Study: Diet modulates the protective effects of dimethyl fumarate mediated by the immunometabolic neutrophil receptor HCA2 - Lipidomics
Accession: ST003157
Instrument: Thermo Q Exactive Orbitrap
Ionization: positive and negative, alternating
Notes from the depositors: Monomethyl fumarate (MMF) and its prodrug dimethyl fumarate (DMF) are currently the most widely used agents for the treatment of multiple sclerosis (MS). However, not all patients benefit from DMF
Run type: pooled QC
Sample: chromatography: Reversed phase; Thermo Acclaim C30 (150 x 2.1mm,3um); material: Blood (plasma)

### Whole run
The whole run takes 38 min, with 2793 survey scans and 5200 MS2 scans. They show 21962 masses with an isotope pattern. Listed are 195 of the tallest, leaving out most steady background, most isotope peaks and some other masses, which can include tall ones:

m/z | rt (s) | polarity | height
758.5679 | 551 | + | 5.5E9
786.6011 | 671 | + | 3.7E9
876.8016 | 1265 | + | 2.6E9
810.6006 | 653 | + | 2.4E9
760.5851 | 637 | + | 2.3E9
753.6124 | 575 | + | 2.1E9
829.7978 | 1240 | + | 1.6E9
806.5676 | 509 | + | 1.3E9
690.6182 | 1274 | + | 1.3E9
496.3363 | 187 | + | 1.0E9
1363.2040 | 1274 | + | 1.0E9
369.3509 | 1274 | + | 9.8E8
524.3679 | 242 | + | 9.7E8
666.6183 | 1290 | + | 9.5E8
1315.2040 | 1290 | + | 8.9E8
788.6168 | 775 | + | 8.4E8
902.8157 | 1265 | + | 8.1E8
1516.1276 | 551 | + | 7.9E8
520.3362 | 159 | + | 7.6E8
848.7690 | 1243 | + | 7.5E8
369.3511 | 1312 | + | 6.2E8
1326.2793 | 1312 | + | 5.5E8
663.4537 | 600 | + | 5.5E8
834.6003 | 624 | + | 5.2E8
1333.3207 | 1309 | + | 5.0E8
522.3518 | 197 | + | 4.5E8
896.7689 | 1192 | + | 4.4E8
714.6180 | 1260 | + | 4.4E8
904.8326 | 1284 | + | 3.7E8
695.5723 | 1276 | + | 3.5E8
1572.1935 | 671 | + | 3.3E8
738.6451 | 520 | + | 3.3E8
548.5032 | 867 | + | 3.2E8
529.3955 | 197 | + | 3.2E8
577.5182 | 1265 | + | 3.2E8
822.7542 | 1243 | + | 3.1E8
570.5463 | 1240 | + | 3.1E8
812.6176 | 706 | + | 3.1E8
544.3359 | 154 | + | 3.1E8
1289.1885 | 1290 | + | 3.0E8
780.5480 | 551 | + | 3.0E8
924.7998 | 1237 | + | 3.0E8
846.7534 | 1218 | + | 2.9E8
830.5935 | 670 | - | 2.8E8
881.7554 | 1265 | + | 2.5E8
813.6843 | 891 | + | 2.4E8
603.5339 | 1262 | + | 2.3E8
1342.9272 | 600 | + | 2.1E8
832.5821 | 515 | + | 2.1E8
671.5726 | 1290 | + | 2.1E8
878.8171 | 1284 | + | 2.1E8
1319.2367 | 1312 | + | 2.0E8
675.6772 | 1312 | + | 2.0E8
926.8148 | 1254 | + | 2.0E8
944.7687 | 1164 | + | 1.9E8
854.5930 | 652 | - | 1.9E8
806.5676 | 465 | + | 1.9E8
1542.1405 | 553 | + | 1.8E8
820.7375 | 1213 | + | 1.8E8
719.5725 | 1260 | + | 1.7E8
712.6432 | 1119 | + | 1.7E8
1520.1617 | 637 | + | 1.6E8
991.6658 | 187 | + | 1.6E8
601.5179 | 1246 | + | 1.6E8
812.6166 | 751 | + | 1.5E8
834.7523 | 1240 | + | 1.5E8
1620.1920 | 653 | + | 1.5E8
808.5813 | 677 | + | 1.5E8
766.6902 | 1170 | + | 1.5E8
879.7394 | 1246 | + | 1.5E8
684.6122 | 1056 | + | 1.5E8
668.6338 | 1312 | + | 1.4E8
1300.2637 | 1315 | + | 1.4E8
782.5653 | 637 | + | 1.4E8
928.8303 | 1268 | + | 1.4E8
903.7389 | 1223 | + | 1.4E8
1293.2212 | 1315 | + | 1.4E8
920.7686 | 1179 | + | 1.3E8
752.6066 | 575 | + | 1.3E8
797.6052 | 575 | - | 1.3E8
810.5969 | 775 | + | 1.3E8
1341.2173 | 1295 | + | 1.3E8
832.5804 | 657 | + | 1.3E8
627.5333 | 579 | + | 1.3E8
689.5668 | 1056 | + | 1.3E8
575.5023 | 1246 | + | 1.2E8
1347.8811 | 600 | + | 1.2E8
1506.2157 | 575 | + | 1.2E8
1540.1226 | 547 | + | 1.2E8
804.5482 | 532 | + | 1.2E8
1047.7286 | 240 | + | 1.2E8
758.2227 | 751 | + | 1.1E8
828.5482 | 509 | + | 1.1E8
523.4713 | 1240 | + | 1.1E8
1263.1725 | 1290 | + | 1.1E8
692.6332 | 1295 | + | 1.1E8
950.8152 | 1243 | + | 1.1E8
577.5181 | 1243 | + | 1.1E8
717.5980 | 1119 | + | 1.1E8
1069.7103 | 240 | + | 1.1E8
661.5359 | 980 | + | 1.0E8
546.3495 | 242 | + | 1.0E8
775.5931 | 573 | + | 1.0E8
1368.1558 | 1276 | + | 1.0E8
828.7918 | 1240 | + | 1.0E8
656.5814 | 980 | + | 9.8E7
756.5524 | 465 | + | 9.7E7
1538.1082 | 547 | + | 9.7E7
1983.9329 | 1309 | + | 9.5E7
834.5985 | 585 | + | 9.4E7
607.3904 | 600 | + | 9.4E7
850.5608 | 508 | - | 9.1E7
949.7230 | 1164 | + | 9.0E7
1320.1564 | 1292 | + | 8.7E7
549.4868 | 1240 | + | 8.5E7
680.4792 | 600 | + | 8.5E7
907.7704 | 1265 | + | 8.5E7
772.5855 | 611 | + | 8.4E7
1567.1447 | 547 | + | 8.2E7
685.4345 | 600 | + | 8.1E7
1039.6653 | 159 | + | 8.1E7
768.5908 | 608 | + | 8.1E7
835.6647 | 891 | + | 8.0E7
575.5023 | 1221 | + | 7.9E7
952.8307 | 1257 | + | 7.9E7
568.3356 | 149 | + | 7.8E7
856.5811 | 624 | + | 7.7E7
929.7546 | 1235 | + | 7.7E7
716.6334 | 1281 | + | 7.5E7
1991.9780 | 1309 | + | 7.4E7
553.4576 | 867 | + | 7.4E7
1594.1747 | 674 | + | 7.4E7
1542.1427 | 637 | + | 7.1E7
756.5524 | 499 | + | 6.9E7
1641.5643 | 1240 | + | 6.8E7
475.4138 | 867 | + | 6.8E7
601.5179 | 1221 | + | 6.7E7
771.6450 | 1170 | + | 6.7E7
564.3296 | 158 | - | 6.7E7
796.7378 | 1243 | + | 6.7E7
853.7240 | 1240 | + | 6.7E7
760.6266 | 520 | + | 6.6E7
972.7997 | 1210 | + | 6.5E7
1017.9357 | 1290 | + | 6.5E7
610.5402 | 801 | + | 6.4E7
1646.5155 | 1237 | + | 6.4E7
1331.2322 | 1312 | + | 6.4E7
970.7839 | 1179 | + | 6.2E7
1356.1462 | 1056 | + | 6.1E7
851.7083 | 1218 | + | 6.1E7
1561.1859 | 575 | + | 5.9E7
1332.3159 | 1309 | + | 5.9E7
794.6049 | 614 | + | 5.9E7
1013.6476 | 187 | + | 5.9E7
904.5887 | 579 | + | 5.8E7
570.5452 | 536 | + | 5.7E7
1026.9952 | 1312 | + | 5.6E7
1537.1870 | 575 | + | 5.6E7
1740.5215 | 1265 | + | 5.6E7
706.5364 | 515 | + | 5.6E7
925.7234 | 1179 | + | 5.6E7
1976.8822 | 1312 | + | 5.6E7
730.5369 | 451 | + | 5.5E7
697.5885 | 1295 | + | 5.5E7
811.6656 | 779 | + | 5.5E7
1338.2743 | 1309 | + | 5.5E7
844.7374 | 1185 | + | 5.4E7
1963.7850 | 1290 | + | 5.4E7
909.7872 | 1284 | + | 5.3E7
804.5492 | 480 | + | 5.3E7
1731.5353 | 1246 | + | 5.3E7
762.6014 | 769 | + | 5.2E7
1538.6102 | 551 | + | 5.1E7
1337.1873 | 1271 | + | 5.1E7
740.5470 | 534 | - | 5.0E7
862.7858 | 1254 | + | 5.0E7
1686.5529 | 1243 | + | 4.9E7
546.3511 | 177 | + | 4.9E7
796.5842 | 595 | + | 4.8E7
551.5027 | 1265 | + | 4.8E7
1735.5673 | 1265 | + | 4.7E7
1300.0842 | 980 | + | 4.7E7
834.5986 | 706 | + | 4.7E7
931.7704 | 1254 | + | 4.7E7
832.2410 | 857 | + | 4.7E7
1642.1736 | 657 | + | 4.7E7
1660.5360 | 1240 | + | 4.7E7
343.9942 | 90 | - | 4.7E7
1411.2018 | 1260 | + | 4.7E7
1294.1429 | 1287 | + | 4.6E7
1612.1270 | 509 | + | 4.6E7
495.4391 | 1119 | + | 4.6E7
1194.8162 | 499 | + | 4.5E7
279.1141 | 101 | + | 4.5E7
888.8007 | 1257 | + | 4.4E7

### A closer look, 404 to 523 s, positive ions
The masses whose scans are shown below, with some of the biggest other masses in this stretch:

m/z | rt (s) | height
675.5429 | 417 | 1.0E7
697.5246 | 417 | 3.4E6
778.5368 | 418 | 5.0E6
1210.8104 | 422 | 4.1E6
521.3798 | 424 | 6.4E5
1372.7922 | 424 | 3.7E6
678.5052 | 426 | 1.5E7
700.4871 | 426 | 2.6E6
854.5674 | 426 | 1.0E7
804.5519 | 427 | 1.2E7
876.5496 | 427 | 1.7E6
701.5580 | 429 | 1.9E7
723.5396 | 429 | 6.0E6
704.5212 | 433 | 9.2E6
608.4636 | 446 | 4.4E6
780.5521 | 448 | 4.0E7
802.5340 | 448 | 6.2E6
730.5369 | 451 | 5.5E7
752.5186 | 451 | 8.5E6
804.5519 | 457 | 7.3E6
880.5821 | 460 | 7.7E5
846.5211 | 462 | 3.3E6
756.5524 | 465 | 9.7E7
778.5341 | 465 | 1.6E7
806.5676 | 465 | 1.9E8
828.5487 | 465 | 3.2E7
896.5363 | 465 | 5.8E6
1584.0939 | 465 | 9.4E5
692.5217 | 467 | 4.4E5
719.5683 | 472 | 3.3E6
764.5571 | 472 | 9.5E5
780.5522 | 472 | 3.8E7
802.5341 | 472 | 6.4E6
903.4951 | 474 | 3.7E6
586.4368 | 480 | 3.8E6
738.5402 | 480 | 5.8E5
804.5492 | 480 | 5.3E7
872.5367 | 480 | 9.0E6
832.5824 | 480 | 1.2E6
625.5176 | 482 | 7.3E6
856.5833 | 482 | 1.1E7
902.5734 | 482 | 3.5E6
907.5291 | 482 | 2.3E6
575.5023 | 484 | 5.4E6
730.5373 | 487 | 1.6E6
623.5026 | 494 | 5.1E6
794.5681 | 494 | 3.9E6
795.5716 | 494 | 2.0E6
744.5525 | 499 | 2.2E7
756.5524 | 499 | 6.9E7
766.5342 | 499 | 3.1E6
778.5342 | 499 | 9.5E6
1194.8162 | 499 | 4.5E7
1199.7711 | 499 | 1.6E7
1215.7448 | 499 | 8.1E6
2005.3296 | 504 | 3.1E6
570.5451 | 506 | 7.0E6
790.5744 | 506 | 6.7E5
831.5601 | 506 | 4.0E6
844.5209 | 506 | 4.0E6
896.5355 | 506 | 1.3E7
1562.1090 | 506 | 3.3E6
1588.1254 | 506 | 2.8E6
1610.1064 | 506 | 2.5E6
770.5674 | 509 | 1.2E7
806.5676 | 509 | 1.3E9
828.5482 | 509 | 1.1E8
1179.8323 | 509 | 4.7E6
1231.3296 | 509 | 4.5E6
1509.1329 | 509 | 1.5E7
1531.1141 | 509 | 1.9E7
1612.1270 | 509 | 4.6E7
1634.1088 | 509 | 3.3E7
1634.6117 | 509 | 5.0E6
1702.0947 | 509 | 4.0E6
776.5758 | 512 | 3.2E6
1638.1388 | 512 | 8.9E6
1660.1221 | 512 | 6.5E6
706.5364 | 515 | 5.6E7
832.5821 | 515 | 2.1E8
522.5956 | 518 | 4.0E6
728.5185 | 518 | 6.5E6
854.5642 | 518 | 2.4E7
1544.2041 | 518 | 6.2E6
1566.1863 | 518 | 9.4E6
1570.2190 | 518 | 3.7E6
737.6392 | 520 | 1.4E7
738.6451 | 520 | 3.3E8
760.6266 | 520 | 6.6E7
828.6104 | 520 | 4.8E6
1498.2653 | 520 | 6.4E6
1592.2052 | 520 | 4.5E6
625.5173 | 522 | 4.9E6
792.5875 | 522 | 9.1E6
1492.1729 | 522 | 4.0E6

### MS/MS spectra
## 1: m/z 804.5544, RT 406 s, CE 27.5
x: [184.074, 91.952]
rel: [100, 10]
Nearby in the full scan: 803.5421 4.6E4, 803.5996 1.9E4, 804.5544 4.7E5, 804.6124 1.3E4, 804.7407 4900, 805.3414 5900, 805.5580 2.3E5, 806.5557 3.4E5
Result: Lipid: PC 38:7 (C46H78NO8P, [M+H]+). Sum composition; the individual chains are not resolved.
Peak assignments:
  184.074 = C5H15NO4P+

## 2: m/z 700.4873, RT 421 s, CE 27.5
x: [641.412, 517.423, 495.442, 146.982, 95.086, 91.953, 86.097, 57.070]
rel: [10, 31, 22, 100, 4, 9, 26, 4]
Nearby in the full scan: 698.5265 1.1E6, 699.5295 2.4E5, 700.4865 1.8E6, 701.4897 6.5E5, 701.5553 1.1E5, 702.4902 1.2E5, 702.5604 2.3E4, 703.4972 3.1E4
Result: [M+Na]+ of PC 28:0, C36H72NO8P; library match, given at the level the spectrum supports.
Peak assignments:
  57.070 = C4H9+
  86.097 = C5H12N+
  95.086 = C7H11+
  146.982 = C2H5NaO4P+

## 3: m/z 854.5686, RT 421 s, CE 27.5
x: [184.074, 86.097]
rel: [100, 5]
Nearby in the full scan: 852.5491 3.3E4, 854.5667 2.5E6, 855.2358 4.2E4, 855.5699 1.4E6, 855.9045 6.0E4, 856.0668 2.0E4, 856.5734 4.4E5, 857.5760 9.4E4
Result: Lipid: PC 42:10 (C50H80NO8P, [M+H]+).
Peak assignments:
  86.097 = C5H12N+
  184.074 = C5H15NO4P+

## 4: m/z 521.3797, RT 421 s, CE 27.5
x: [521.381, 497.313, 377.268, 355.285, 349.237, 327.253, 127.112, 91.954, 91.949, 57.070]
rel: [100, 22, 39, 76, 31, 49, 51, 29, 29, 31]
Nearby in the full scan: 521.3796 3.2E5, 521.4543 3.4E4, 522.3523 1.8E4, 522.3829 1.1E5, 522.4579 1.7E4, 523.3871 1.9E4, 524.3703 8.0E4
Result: Likely formula C29H54O6 ([M+Na]+, ion C29H54NaO6+).
Peak assignments:
  57.070 = C4H9+
  127.112 = C8H15O+
  349.237 = C19H34NaO4+
  377.268 = C21H38NaO4+
  521.381 = C29H54NaO6+ (precursor)

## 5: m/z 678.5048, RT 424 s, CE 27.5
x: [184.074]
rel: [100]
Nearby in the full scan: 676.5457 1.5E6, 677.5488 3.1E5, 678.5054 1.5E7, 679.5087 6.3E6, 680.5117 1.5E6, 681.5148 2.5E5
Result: Appears at about the same time as scan 2, and the two masses fit one molecule, C36H72NO8P, as [M+Na]+ there and [M+H]+ here. That would make the ion C36H73NO8P+.
Peak assignments:
  184.074 = C5H15NO4P+

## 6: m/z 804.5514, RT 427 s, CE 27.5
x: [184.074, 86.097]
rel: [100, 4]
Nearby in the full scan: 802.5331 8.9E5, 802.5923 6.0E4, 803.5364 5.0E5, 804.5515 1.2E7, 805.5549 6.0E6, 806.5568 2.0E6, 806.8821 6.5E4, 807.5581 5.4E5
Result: Likely formula C46H78NO8P ([M+H]+, ion C46H79NO8P+). Class: Glycerophospholipids.
Peak assignments:
  86.097 = C5H12N+
  184.074 = C5H15NO4P+

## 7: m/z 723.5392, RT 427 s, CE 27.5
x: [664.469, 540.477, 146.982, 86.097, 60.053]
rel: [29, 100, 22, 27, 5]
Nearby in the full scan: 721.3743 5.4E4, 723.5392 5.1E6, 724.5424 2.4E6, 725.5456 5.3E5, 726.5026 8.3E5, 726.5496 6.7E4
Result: Lipid SM 34:2;O2 (C39H77N2O6P, [M+Na]+); chains and positions are not fixed.
Peak assignments:
  86.097 = C5H12N+
  146.982 = C2H5NaO4P+
  664.469 = C36H68NNaO6P+ (loss of C3H9N)

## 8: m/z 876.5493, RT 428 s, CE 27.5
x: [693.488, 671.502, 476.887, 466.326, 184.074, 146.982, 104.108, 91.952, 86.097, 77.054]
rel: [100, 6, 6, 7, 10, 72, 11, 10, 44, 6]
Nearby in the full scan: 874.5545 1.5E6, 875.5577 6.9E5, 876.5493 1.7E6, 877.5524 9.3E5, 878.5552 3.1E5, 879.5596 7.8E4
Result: Likely formula C50H80NO8P ([M+Na]+, ion C50H80NNaO8P+).
Peak assignments:
  86.097 = C5H12N+
  104.108 = C5H14NO+
  146.982 = C2H5NaO4P+

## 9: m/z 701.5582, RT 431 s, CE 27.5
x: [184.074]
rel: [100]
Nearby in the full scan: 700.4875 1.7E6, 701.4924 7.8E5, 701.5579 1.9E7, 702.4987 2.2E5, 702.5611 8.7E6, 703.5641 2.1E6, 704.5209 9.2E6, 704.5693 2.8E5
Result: Comes out with scan 7, and together they fit one molecule, C39H77N2O6P, as [M+Na]+ there and [M+H]+ here. Lipid SM 34:2;O2 (C39H77N2O6P, [M+H]+); chains and positions are not fixed.
Peak assignments:
  184.074 = C5H15NO4P+

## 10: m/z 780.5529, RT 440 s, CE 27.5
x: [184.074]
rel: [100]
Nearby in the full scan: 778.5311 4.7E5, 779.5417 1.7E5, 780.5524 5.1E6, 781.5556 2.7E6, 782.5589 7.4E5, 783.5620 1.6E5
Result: Likely formula C44H78NO8P ([M+H]+, ion C44H79NO8P+). Class: Glycerophospholipids.
Peak assignments:
  184.074 = C5H15NO4P+

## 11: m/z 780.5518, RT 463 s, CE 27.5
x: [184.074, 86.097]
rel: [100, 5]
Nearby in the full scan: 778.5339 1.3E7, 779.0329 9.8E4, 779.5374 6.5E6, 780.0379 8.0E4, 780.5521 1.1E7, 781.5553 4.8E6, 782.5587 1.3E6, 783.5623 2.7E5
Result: Likely formula C44H78NO8P ([M+H]+, ion C44H79NO8P+).
Peak assignments:
  86.097 = C5H12N+
  184.074 = C5H15NO4P+

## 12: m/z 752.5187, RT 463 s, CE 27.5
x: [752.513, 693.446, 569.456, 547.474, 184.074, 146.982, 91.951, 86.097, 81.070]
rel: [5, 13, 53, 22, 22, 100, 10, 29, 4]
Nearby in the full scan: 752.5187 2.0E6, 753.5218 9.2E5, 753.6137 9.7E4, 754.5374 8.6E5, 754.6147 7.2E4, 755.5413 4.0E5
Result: Likely formula C40H76NO8P ([M+Na]+, ion C40H76NNaO8P+).
Peak assignments:
  81.070 = C6H9+
  86.097 = C5H12N+
  146.982 = C2H5NaO4P+
  693.446 = C37H67NaO8P+ (loss of C3H9N)

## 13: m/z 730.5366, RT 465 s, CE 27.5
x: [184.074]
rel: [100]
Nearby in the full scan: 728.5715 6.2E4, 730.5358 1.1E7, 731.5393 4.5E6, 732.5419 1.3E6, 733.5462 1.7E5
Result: Appears at about the same time as scan 12, and the two masses fit one molecule, C40H76NO8P, as [M+Na]+ there and [M+H]+ here. That would make the ion C40H77NO8P+.
Peak assignments:
  184.074 = C5H15NO4P+

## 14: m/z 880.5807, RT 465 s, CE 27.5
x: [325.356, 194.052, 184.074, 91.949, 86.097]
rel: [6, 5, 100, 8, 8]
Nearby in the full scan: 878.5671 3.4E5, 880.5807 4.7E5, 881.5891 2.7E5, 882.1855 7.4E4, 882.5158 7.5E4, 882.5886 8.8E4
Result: phosphatidylcholine; PC 44:11; C52H82NO8P; [M+H]+.
Peak assignments:
  86.097 = C5H12N+
  184.074 = C5H15NO4P+

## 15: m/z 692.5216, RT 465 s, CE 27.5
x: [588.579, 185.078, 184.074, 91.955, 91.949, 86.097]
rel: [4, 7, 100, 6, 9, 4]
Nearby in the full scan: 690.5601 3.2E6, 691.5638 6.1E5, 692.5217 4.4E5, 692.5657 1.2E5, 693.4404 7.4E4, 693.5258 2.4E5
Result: Level 3: PC 29:0 | C37H74NO8P | [M+H]+. Only the total of carbons and double bonds is known.
Peak assignments:
  86.097 = C5H12N+
  184.074 = C5H15NO4P+

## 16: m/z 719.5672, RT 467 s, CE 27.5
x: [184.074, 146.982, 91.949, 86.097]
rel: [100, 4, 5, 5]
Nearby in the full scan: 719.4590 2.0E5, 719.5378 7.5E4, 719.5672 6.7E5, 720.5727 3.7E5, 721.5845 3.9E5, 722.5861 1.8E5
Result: Likely formula C39H79N2O7P ([M+H]+, ion C39H80N2O7P+).
Peak assignments:
  86.097 = C5H12N+
  184.074 = C5H15NO4P+

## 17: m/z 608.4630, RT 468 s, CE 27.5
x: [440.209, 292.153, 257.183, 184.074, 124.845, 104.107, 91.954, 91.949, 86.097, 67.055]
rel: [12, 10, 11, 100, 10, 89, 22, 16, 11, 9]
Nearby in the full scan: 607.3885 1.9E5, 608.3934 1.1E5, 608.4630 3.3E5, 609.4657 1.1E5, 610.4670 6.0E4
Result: Lipid: LPC 24:0 (C32H66NO7P, [M+H]+). Branching and the place of the chain on the backbone are not determined.
Peak assignments:
  67.055 = C5H7+
  86.097 = C5H12N+
  104.107 = C5H14NO+
  184.074 = C5H15NO4P+

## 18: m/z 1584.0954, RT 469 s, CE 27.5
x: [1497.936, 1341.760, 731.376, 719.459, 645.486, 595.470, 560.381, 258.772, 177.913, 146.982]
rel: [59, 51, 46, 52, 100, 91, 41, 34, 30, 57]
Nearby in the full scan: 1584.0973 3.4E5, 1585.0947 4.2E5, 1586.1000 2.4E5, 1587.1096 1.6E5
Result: Ion formula probably C90H157N2O16P2+. This ion alone may not settle the call. Some main peaks are unassigned, so the spectrum may be mixed.

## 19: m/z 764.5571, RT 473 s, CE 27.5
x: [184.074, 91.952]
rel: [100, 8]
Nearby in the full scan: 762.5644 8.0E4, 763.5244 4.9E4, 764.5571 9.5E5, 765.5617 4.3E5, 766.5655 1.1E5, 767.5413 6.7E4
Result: [M+H]+ of PC O-36:6, C44H78NO7P (rule-based lipid annotation).
Peak assignments:
  184.074 = C5H15NO4P+

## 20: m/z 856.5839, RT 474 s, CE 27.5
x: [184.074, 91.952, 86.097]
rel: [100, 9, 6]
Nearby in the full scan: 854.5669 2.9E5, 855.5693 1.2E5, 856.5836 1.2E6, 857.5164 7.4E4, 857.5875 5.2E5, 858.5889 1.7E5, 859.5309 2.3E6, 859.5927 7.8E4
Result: Lipid: PC 42:9 (C50H82NO8P, [M+H]+).
Peak assignments:
  86.097 = C5H12N+
  184.074 = C5H15NO4P+

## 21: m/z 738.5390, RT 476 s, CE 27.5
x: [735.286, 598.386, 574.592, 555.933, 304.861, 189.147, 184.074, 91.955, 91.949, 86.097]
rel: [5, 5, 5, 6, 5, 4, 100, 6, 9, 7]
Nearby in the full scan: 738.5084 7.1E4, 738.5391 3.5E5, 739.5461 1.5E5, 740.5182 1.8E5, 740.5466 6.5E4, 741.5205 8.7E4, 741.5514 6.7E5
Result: ether phosphatidylcholine; PC O-34:5; C42H76NO7P; [M+H]+.
Peak assignments:
  86.097 = C5H12N+
  184.074 = C5H15NO4P+
  574.592 = C39H76NO+
  598.386 = C32H57NO7P+

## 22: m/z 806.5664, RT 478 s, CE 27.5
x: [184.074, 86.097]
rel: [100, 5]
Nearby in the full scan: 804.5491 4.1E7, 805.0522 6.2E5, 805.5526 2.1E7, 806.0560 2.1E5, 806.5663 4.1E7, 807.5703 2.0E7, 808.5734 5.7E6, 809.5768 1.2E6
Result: Lipid PC 38:6 (C46H80NO8P, [M+H]+); chains and positions are not fixed.
Peak assignments:
  86.097 = C5H12N+
  184.074 = C5H15NO4P+

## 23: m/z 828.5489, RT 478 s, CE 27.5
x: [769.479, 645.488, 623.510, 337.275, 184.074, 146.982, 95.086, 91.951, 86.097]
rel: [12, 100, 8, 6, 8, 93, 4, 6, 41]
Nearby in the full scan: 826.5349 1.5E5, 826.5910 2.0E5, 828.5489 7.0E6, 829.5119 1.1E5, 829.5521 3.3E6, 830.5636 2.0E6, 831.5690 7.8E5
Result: Comes out with scan 22, and the two masses fit one molecule, C46H80NO8P, as [M+H]+ there and [M+Na]+ here. So this ion is probably C46H80NNaO8P+.
Peak assignments:
  86.097 = C5H12N+
  95.086 = C7H11+
  146.982 = C2H5NaO4P+
  337.275 = C21H37O3+
  769.479 = C43H71NaO8P+ (loss of C3H9N)

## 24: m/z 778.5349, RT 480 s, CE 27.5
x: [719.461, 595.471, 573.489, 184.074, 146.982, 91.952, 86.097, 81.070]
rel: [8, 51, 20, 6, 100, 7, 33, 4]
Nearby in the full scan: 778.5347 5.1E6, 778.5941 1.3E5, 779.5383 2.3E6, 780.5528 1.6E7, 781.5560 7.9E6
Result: Likely formula C42H78NO8P ([M+Na]+, ion C42H78NNaO8P+).
Peak assignments:
  81.070 = C6H9+
  86.097 = C5H12N+
  146.982 = C2H5NaO4P+
  719.461 = C39H69NaO8P+ (loss of C3H9N)

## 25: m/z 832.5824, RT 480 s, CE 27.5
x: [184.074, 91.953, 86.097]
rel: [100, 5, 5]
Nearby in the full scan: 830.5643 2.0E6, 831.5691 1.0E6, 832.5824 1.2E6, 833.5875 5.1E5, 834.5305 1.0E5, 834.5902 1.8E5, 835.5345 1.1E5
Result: Fragments are those of a phosphatidylcholine. Mass fits PC 40:7, C48H82NO8P, as [M+H]+. Only the total of carbons and double bonds is known.
Peak assignments:
  86.097 = C5H12N+
  184.074 = C5H15NO4P+

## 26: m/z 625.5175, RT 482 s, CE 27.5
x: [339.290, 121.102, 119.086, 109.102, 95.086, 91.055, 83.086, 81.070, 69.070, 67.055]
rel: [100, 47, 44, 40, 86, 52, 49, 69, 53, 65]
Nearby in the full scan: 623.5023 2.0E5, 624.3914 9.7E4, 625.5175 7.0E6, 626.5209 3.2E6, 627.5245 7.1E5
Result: Likely formula C41H70O5 ([M+H-H2O]+, ion C41H69O4+). Class: Glycerolipids.
Peak assignments:
  67.055 = C5H7+
  69.070 = C5H9+
  81.070 = C6H9+
  83.086 = C6H11+
  91.055 = C7H7+
  95.086 = C7H11+
  109.102 = C8H13+
  119.086 = C9H11+
  121.102 = C9H13+
  339.290 = C21H39O3+

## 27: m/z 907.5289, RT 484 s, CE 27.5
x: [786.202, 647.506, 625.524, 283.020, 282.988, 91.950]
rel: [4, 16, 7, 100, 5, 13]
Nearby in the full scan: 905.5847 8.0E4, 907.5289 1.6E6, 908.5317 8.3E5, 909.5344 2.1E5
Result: Likely formula C47H81O13P ([M+Na]+, ion C47H81NaO13P+).
Peak assignments:
  283.020 = C6H13NaO9P+
  625.524 = C41H69O4+

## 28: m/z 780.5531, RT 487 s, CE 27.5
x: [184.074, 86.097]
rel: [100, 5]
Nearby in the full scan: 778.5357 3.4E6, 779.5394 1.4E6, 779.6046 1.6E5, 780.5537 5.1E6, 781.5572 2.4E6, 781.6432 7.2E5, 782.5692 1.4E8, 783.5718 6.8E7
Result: Likely formula C44H78NO8P ([M+H]+, ion C44H79NO8P+).
Peak assignments:
  86.097 = C5H12N+
  184.074 = C5H15NO4P+

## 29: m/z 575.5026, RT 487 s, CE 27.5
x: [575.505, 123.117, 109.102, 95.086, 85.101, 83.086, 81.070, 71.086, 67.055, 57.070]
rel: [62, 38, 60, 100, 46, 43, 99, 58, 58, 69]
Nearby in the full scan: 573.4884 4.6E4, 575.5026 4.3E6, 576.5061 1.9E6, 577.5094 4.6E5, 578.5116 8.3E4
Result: Likely formula C37H68O5 ([M+H-H2O]+, ion C37H67O4+).
Peak assignments:
  57.070 = C4H9+
  67.055 = C5H7+
  71.086 = C5H11+
  81.070 = C6H9+
  83.086 = C6H11+
  85.101 = C6H13+
  95.086 = C7H11+
  109.102 = C8H13+
  123.117 = C9H15+
  575.505 = C37H67O4+ (precursor)

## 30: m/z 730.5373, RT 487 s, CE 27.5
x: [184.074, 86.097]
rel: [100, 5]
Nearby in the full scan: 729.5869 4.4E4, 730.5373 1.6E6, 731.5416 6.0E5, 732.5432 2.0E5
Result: PC 32:2, C40H76NO8P, [M+H]+; phosphatidylcholine by its class-specific fragments. Sum composition; the individual chains are not resolved.
Peak assignments:
  86.097 = C5H12N+
  184.074 = C5H15NO4P+

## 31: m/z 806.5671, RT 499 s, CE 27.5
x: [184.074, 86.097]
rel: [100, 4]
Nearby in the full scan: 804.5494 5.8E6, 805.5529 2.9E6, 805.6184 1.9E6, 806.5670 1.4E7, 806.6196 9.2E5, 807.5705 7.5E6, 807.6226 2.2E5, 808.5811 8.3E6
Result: Lipid PC 38:6 (C46H80NO8P, [M+H]+); chains and positions are not fixed.
Peak assignments:
  86.097 = C5H12N+
  184.074 = C5H15NO4P+

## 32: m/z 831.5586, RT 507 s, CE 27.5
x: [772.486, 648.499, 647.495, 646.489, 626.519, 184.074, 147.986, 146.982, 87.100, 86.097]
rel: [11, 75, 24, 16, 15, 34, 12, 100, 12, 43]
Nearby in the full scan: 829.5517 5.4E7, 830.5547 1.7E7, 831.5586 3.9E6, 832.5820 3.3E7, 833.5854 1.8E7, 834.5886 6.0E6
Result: Precursor loses C3H9N to 772.486.

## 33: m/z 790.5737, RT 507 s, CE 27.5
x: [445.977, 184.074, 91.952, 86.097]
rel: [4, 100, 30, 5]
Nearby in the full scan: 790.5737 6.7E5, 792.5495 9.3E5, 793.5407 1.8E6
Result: Ion formula probably C46H81NO7P+.
Peak assignments:
  86.097 = C5H12N+
  184.074 = C5H15NO4P+

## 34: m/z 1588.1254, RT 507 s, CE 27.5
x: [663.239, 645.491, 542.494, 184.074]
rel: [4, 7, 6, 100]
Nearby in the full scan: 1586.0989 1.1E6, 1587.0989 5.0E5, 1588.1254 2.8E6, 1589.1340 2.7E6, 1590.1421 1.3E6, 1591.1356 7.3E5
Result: Ion formula probably C90H161N2O16P2+.
Peak assignments:
  184.074 = C5H15NO4P+

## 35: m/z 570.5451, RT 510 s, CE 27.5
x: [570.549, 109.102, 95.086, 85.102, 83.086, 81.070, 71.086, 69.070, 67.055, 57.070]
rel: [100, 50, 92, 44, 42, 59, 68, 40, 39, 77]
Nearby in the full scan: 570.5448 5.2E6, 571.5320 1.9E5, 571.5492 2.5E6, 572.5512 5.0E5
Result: Tentative formulas, best first: C35H72NO4+ 0.86. If C35H72NO4+: assigned ions: 109.102 C8H13+, 95.086 C7H11+, 85.102 C6H13+, 83.086 C6H11+, 81.070 C6H9+, 71.086 C5H11+, 69.070 C5H9+, 67.055 C5H7+, 57.070 C4H9+.

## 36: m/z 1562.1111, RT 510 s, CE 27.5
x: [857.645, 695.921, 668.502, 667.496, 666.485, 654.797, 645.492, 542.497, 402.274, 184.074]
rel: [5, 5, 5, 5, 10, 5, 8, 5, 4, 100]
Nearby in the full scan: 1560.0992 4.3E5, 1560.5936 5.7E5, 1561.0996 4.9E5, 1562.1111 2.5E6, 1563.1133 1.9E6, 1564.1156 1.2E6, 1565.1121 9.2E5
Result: Ion formula probably C86H160N2NaO16P2+.
Peak assignments:
  402.274 = C19H42NNaO4P+

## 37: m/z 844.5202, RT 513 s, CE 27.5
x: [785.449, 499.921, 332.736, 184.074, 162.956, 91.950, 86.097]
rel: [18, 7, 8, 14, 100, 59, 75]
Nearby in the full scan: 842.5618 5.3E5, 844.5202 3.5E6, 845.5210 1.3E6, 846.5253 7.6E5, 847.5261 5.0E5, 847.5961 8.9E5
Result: This mass peaks at the same time as that of scan 31, and together they fit one molecule, C46H80NO8P, as [M+H]+ there and [M+K]+ here. Going by this scan only: Precursor loses C3H9N to 785.449.

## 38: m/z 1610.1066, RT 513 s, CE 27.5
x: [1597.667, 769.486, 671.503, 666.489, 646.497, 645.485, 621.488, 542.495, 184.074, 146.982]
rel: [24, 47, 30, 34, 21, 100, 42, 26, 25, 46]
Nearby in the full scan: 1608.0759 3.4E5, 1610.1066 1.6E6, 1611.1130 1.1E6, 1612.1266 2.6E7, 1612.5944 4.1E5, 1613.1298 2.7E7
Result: Ion formula probably C90H160N2NaO16P2+. This ion alone may not settle the call. Some main peaks are unassigned, so the spectrum may be mixed.

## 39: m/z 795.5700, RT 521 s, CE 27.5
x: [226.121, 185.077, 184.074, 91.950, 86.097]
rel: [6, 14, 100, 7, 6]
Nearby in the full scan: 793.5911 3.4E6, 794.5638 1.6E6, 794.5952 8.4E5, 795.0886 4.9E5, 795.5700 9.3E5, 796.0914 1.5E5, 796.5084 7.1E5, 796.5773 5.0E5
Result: Ion formula probably C45H81NO8P+.

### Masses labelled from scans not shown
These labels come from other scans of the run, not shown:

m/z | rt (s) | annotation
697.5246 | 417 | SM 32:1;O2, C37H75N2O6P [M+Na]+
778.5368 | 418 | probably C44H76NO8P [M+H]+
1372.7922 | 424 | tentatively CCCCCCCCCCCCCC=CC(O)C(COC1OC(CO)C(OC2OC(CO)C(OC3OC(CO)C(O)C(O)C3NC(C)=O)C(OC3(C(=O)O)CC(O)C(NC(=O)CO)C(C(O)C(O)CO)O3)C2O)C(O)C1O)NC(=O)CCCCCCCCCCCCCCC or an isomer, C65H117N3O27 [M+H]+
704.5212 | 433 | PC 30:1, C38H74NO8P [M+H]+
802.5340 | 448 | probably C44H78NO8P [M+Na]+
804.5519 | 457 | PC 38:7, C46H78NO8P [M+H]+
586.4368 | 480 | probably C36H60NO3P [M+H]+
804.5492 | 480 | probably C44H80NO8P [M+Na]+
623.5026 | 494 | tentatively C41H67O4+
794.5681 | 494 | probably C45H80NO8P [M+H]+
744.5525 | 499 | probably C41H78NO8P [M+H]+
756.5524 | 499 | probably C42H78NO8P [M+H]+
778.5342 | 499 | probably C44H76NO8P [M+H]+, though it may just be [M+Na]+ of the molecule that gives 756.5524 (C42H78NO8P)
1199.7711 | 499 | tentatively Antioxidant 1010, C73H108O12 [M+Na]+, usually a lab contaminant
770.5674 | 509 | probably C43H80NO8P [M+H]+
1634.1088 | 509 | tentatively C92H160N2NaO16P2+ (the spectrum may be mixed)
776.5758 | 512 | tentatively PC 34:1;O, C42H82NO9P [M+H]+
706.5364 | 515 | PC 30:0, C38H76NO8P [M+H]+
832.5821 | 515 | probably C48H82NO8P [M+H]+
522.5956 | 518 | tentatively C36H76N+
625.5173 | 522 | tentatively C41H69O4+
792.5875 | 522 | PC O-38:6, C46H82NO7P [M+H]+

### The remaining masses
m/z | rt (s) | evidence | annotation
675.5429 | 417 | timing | probably [M+H]+ of the molecule that gives 697.5246 (SM 32:1;O2)
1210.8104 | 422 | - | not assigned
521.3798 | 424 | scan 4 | probably C29H54O6 [M+Na]+
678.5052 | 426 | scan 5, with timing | probably [M+H]+ of the molecule that gives 700.4871 (putatively PC 28:0)
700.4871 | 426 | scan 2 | putatively PC 28:0, C36H72NO8P [M+Na]+
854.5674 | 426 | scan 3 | PC 42:10, C50H80NO8P [M+H]+
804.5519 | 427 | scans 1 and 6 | PC 38:7, C46H78NO8P [M+H]+
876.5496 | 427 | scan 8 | probably C50H80NO8P [M+Na]+
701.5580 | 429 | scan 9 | SM 34:2;O2, C39H77N2O6P [M+H]+
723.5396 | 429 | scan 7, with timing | probably [M+Na]+ of the molecule that gives 701.5580 (SM 34:2;O2)
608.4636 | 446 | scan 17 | LPC 24:0, C32H66NO7P [M+H]+
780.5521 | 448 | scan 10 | probably C44H78NO8P [M+H]+
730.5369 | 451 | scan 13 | C40H77NO8P+
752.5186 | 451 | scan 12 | probably C40H76NO8P [M+Na]+
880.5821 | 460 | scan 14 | PC 44:11, C52H82NO8P [M+H]+
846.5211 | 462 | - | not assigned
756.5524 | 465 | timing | probably [M+H]+ of the molecule that gives 778.5341 (C42H78NO8P)
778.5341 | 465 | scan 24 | probably C42H78NO8P [M+Na]+
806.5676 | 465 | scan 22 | PC 38:6, C46H80NO8P [M+H]+
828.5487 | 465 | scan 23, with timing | probably [M+Na]+ of the molecule that gives 806.5676 (PC 38:6)
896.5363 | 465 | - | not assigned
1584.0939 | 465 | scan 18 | tentatively C90H157N2O16P2+ (the spectrum may be mixed)
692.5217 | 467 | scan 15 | PC 29:0, C37H74NO8P [M+H]+
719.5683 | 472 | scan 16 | probably C39H79N2O7P [M+H]+
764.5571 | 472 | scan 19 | PC O-36:6, C44H78NO7P [M+H]+
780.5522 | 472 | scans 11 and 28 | probably C44H78NO8P [M+H]+
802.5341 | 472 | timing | probably [M+Na]+ of the molecule that gives 780.5522 (C44H78NO8P)
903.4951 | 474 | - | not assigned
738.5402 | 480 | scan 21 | PC O-34:5, C42H76NO7P [M+H]+
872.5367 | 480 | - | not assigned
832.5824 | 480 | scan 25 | PC 40:7, C48H82NO8P [M+H]+
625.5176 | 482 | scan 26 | probably C41H70O5 [M+H-H2O]+
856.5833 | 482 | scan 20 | PC 42:9, C50H82NO8P [M+H]+
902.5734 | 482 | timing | probably [M+NH4]+ of the molecule that gives 907.5291 (C47H81O13P)
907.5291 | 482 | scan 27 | probably C47H81O13P [M+Na]+
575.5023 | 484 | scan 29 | probably C37H68O5 [M+H-H2O]+
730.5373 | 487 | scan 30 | PC 32:2, C40H76NO8P [M+H]+
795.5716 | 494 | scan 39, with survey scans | probably an isotope peak of 794.5681
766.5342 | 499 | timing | probably [M+Na]+ of the molecule that gives 744.5525 (C41H78NO8P)
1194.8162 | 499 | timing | probably [M+NH4]+ of the molecule that gives 1199.7711 (tentatively Antioxidant 1010), usually a lab contaminant
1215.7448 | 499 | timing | probably [M+K]+ of the molecule that gives 1199.7711 (tentatively Antioxidant 1010), usually a lab contaminant
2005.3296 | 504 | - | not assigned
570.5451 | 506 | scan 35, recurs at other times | not assigned (perhaps background, or a peak's tail)
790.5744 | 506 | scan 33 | tentatively C46H81NO7P+
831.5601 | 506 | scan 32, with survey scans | probably an isotope peak of 828.5482
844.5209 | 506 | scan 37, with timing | probably [M+K]+ of the molecule that gives 806.5676 (PC 38:6)
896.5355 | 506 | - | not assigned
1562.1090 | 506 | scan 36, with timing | probably [2M+Na]+ of the molecule that gives 770.5674 (C43H80NO8P)
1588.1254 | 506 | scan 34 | tentatively C90H161N2O16P2+
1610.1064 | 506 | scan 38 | tentatively C90H160N2NaO16P2+ (the spectrum may be mixed)
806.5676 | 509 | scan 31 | PC 38:6, C46H80NO8P [M+H]+
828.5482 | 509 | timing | probably [M+Na]+ of the molecule that gives 806.5676 (PC 38:6)
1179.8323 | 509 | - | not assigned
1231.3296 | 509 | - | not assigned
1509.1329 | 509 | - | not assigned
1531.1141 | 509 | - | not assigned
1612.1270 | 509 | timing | probably [2M+H]+ of the molecule that gives 806.5676 (PC 38:6)
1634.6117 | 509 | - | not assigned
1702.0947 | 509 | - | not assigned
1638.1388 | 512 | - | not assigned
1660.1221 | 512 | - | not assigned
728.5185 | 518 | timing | probably [M+Na]+ of the molecule that gives 706.5364 (PC 30:0)
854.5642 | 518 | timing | probably [M+Na]+ of the molecule that gives 832.5821 (C48H82NO8P)
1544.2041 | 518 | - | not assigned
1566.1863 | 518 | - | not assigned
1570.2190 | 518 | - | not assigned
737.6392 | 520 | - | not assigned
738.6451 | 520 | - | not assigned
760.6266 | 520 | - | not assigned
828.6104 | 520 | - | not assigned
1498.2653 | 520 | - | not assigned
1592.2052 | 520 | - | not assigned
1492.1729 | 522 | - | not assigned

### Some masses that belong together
- At 417 s, 2 masses probably come from one molecule, SM 32:1;O2 (C37H75N2O6P): 697.5246 [M+Na]+ and 675.5429 [M+H]+.
- At 426 s, 2 masses probably come from one molecule, putatively PC 28:0 (C36H72NO8P): 700.4871 [M+Na]+ and 678.5052 [M+H]+.
- At 429 s, 2 masses probably come from one molecule, SM 34:2;O2 (C39H77N2O6P): 701.5580 [M+H]+ and 723.5396 [M+Na]+.
- At 465 s, 2 masses probably come from one molecule, PC 38:6 (C46H80NO8P): 806.5676 [M+H]+ and 828.5487 [M+Na]+.
- At 465 s, 2 masses probably come from one molecule, C42H78NO8P: 778.5341 [M+Na]+ and 756.5524 [M+H]+.
- At 472 s, 2 masses probably come from one molecule, C44H78NO8P: 780.5522 [M+H]+ and 802.5341 [M+Na]+.
- At 482 s, 2 masses probably come from one molecule, C47H81O13P: 907.5291 [M+Na]+ and 902.5734 [M+NH4]+.
- At 499 s, 3 masses probably come from one molecule, tentatively Antioxidant 1010 (C73H108O12), usually a lab contaminant: 1199.7711 [M+Na]+, 1194.8162 [M+NH4]+ and 1215.7448 [M+K]+.
- At 499 s, 2 masses probably come from one molecule, C41H78NO8P: 744.5525 [M+H]+ and 766.5342 [M+Na]+.
- At 509 s, 4 masses probably come from one molecule, PC 38:6 (C46H80NO8P): 806.5676 [M+H]+, 828.5482 [M+Na]+, 844.5209 [M+K]+ and 1612.1270 [2M+H]+.
- At 509 s, 2 masses probably come from one molecule, C43H80NO8P: 770.5674 [M+H]+ and 1562.1090 [2M+Na]+.
- At 515 s, 2 masses probably come from one molecule, PC 30:0 (C38H76NO8P): 706.5364 [M+H]+ and 728.5185 [M+Na]+.
- At 515 s, 2 masses probably come from one molecule, C48H82NO8P: 832.5821 [M+H]+ and 854.5642 [M+Na]+.